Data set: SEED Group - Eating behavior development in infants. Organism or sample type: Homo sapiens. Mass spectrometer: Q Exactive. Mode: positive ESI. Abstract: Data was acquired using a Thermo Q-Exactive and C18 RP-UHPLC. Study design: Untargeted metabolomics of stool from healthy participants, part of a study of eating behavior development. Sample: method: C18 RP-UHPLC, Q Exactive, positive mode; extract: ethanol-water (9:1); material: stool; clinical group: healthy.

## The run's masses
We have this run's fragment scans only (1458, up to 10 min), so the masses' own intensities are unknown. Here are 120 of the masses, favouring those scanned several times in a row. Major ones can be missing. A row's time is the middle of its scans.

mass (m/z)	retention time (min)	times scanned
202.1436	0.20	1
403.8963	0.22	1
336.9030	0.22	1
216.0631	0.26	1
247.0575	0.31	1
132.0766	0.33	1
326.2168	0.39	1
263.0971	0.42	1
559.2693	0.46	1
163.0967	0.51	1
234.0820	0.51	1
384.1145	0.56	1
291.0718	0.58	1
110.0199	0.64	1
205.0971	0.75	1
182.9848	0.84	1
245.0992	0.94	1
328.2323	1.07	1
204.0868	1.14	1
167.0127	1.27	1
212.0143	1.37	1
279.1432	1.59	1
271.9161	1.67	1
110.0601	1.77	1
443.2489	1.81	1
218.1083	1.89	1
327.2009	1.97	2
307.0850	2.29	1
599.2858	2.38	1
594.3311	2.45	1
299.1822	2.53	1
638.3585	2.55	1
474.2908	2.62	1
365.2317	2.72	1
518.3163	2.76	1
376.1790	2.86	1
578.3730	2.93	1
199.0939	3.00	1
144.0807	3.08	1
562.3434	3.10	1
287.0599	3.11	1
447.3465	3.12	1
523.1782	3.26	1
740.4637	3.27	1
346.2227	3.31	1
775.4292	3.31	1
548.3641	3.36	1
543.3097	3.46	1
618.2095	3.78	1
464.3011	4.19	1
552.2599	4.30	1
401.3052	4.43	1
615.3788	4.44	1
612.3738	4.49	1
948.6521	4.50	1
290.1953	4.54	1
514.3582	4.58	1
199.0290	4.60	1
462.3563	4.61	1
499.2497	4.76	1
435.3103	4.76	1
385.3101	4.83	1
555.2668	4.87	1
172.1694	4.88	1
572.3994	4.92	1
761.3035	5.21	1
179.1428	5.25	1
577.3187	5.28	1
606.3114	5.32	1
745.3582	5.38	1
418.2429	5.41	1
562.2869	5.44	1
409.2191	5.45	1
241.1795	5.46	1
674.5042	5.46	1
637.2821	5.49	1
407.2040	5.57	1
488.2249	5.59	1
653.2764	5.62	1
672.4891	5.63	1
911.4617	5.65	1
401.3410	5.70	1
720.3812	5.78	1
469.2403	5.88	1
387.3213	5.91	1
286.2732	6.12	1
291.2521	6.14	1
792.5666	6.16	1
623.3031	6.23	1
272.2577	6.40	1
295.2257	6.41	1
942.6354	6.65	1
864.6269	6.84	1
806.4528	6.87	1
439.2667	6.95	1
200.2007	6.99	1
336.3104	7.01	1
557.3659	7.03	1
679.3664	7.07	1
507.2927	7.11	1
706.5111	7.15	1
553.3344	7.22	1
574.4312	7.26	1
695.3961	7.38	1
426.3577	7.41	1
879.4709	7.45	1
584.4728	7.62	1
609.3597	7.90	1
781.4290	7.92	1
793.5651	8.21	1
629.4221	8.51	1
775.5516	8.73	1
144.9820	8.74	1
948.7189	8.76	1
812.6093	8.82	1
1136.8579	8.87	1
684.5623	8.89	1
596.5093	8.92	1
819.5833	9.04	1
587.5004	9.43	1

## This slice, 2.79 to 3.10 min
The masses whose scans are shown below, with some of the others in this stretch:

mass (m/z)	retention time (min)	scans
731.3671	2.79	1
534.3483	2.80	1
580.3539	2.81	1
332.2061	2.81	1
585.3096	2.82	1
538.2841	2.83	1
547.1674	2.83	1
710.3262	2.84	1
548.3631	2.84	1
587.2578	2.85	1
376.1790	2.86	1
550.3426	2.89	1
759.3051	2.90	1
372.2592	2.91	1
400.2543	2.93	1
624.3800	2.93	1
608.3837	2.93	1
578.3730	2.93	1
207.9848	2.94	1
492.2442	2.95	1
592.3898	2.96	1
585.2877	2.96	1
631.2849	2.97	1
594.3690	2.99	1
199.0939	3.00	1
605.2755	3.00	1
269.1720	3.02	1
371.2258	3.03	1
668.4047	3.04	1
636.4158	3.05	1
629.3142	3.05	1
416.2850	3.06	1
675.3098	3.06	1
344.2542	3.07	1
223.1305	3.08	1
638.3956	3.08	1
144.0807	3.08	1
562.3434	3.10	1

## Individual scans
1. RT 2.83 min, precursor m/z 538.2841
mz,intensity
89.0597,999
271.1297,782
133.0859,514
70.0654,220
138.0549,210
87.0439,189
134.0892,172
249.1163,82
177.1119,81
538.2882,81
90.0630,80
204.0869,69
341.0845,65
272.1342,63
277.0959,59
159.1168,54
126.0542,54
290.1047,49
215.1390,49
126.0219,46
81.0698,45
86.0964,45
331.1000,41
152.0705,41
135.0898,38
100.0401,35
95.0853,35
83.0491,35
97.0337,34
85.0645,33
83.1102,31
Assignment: Best ion formula, uncertain: C22H45NNaO12+. This ion alone may not settle the call.

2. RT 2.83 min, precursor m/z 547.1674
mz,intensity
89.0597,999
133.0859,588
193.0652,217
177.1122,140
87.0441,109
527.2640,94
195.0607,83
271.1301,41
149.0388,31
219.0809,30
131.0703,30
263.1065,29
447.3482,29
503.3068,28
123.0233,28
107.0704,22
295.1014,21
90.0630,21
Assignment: Small ions: 89.0597 C4H9O2+, 87.0441 C4H7O2+.

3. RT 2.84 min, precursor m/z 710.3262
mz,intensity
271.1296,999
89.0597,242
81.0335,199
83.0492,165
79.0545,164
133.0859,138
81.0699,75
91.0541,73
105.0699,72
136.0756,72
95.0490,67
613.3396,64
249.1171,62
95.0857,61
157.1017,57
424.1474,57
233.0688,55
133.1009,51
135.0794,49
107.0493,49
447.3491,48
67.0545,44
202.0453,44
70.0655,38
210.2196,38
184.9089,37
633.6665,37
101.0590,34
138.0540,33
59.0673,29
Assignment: Small ions: 89.0597 C4H9O2+, 83.0492 C5H7O+, 81.0699 C6H9+, 81.0335 C5H5O+, 79.0545 C6H7+.

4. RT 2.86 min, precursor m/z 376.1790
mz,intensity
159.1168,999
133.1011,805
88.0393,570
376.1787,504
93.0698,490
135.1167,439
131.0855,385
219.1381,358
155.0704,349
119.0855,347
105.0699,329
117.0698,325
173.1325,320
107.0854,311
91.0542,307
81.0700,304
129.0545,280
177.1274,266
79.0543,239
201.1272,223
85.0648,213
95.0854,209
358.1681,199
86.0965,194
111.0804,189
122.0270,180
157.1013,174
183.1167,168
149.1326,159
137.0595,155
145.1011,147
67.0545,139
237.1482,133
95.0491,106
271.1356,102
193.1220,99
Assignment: Losses from the precursor: H2O to 358.1681. Best ion formula, uncertain: C17H30NO6S+.

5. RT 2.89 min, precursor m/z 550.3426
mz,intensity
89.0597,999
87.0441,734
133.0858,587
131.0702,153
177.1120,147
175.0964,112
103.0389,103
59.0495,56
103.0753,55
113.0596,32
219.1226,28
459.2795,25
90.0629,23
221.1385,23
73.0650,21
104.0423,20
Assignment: Likely formula C23H48O13 ([M+NH4]+, ion C23H52NO13+).

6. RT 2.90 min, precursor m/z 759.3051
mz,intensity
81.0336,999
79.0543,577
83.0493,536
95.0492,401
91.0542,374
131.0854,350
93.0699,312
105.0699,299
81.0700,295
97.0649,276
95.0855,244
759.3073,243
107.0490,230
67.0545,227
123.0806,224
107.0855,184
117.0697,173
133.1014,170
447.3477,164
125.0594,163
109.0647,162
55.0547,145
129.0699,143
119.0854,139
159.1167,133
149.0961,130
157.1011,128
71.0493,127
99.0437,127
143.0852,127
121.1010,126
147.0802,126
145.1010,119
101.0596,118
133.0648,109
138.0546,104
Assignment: Small ions: 95.0492 C6H7O+, 91.0542 C7H7+, 83.0493 C5H7O+, 81.0336 C5H5O+, 79.0543 C6H7+. Formula candidates: C35H51O18+, score 0.86. If right, neutral C35H50O18, [M+H]+.

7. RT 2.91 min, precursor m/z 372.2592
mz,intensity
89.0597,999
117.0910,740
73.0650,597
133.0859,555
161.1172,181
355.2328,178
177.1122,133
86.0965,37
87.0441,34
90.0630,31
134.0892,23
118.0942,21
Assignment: Losses from the precursor: NH3 to 355.2328. [M+NH4]+ of C16H34O8, probably CCOCCOCCOCCOCCOCCOCCOCCO. Likely class: Organooxygen compounds.
Structure candidates for C16H34O8 [M+NH4]+, most likely first: CCOCCOCCOCCOCCOCCOCCOCCO (73%) | something else (27%)

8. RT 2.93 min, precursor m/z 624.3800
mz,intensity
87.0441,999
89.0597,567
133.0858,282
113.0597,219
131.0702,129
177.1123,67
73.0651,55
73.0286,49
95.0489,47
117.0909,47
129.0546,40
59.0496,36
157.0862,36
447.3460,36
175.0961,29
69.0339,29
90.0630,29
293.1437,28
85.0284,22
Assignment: Small ions: 131.0702 C6H11O3+, 113.0597 C6H9O2+, 89.0597 C4H9O2+, 87.0441 C4H7O2+, 73.0651 C4H9O+.

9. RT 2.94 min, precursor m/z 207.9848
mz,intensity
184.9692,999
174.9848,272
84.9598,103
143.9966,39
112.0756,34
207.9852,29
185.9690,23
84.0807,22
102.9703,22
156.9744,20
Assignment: Likely inorganic or metal-containing ion.

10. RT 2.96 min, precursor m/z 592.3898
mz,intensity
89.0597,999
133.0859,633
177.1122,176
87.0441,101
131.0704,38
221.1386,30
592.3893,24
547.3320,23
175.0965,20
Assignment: Likely formula C26H54O13 ([M+NH4]+, ion C26H58NO13+). Likely class: Organooxygen compounds.
Structure candidates for C26H54O13 [M+NH4]+, most likely first: CCOCCOCCOCCOCCOCCOCCOCCOCCOCCOCCOCCOCCO (43%) | OCCOCCOCCOCCOCCOCCCCOCCOCCOCCOCCOCCOCCO (5%) | something else (52%)

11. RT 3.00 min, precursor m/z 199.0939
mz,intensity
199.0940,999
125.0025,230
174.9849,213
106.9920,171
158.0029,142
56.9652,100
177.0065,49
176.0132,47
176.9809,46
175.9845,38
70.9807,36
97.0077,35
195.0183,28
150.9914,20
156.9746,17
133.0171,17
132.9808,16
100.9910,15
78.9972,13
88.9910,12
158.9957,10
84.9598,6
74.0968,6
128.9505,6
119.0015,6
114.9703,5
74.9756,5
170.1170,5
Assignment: Best ion formula, uncertain: C8H16NaO4+.

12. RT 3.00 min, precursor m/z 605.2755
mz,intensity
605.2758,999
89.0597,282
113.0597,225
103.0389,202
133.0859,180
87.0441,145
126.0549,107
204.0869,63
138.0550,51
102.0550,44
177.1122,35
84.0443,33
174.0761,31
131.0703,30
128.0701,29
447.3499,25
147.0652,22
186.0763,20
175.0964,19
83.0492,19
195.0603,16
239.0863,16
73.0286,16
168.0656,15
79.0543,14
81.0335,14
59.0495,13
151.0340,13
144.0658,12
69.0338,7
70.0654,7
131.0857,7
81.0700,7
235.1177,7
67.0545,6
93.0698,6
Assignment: Small ions: 126.0549 C6H8NO2+, 113.0597 C6H9O2+, 103.0389 C4H7O3+, 89.0597 C4H9O2+, 87.0441 C4H7O2+. Formula candidates: C23H45N2O16+, score 0.81.

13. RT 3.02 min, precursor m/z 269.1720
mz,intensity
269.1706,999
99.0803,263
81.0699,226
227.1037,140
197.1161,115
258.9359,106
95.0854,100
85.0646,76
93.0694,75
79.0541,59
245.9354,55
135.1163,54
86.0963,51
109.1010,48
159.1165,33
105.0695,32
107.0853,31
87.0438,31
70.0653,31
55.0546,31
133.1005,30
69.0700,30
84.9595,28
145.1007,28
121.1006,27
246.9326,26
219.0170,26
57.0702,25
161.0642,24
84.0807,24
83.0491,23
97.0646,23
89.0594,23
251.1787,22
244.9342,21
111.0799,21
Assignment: Small ions: 99.0803 C6H11O+, 87.0438 C4H7O2+, 86.0963 C5H12N+, 85.0646 C5H9O+, 70.0653 C4H8N+.

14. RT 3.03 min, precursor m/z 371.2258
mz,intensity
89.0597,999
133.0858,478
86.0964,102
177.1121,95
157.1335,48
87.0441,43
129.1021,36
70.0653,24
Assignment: Small ions: 89.0597 C4H9O2+, 86.0964 C5H12N+.

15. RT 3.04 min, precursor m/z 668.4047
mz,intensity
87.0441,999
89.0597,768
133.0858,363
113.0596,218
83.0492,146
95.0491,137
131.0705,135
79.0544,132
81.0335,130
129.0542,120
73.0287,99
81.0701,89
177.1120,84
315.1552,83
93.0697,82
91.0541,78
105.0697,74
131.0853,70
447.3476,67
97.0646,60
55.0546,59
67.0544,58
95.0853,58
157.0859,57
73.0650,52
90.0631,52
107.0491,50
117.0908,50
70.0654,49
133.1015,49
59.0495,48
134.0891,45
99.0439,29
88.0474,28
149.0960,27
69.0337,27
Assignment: Best ion formula, uncertain: C28H62NO16+. This ion alone may not settle the call.

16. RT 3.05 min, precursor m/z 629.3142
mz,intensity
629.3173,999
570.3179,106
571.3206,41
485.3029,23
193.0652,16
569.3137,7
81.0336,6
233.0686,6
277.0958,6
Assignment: Best ion formula, uncertain: C26H52NaO15+. What was isolated is the M+2 isotope of that ion.

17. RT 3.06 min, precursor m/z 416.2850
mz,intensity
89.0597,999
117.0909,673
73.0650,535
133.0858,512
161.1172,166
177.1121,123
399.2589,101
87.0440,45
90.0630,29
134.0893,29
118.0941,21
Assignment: Losses from the precursor: NH3 to 399.2589. [M+NH4]+ of C18H38O9, probably 3,6,9,12,15,18,21,24-octaoxahexacosan-1-ol, CCOCCOCCOCCOCCOCCOCCOCCOCCO. Likely class: Organooxygen compounds.
Structure candidates for C18H38O9 [M+NH4]+, most likely first: 3,6,9,12,15,18,21,24-octaoxahexacosan-1-ol, CCOCCOCCOCCOCCOCCOCCOCCOCCO (74%) | something else (26%)

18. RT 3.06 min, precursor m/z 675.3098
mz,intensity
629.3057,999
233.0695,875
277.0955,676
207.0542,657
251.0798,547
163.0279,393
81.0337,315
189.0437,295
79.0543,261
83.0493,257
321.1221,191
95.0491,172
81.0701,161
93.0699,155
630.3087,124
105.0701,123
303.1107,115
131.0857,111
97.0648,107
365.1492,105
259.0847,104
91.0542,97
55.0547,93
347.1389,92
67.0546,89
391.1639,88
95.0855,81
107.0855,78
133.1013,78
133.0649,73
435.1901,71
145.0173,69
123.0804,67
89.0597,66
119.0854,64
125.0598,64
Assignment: Losses from the precursor: CH2O2 to 629.3057. Small ions: 95.0491 C6H7O+, 83.0493 C5H7O+, 81.0701 C6H9+, 81.0337 C5H5O+, 79.0543 C6H7+.

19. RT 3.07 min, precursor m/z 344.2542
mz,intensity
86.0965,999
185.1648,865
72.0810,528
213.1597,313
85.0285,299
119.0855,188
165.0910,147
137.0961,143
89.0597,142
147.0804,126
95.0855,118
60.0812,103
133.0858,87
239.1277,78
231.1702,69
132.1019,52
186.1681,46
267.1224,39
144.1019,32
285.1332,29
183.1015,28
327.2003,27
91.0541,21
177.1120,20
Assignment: Likely formula C17H33N3O4 ([M+H]+, ion C17H34N3O4+). Likely class: Polypeptides.
Structure candidates for C17H33N3O4 [M+H]+, most likely first: Val-Ile-Ile, CCC(C)C(NC(=O)C(NC(=O)C(N)C(C)C)C(C)CC)C(=O)O (6%) | Val-Ile-Leu, CCC(C)C(NC(=O)C(N)C(C)C)C(=O)NC(CC(C)C)C(=O)O (4%) | Val-Leu-Ile, CCC(C)C(NC(=O)C(CC(C)C)NC(=O)C(N)C(C)C)C(=O)O (3%) | something else (87%)

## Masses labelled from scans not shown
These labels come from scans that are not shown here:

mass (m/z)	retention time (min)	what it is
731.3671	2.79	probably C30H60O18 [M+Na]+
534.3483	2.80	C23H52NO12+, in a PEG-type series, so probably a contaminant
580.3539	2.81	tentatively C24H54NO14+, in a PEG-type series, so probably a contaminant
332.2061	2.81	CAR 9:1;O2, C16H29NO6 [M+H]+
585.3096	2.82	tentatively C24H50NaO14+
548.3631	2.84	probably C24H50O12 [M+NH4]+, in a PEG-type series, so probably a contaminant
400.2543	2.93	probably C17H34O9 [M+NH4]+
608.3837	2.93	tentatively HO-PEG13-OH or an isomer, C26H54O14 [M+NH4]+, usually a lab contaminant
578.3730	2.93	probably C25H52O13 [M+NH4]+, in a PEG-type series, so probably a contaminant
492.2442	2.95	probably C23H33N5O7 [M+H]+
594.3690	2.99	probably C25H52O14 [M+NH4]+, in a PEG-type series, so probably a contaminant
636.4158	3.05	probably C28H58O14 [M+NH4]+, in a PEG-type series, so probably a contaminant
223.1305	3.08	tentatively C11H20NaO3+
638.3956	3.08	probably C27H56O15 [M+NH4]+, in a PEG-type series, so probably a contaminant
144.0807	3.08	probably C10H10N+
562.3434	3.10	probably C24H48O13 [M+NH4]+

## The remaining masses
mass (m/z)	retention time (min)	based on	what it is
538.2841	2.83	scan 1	tentatively C22H45NNaO12+
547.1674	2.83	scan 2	unknown
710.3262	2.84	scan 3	unknown
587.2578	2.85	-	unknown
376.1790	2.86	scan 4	tentatively C17H30NO6S+
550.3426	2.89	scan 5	probably C23H48O13 [M+NH4]+, in a PEG-type series, so probably a contaminant
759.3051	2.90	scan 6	unknown
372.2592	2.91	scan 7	likely CCOCCOCCOCCOCCOCCOCCOCCO, C16H34O8 [M+NH4]+, usually a lab contaminant
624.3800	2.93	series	likely an ethoxylated polymer, one of a series with steps of C2H4O
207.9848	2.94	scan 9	probably an inorganic or metal-containing ion
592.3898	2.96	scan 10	probably C26H54O13 [M+NH4]+, in a PEG-type series, so probably a contaminant
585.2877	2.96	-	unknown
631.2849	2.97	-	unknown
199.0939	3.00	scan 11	tentatively C8H16NaO4+
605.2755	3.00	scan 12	unknown
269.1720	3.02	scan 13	unknown
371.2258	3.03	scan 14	unknown
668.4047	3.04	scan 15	tentatively C28H62NO16+, in a PEG-type series, so probably a contaminant
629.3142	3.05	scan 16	perhaps an isotope peak of C26H52NaO15+
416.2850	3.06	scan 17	likely 3,6,9,12,15,18,21,24-octaoxahexacosan-1-ol, C18H38O9 [M+NH4]+, usually a lab contaminant
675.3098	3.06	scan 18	unknown
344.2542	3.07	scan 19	probably C17H33N3O4 [M+H]+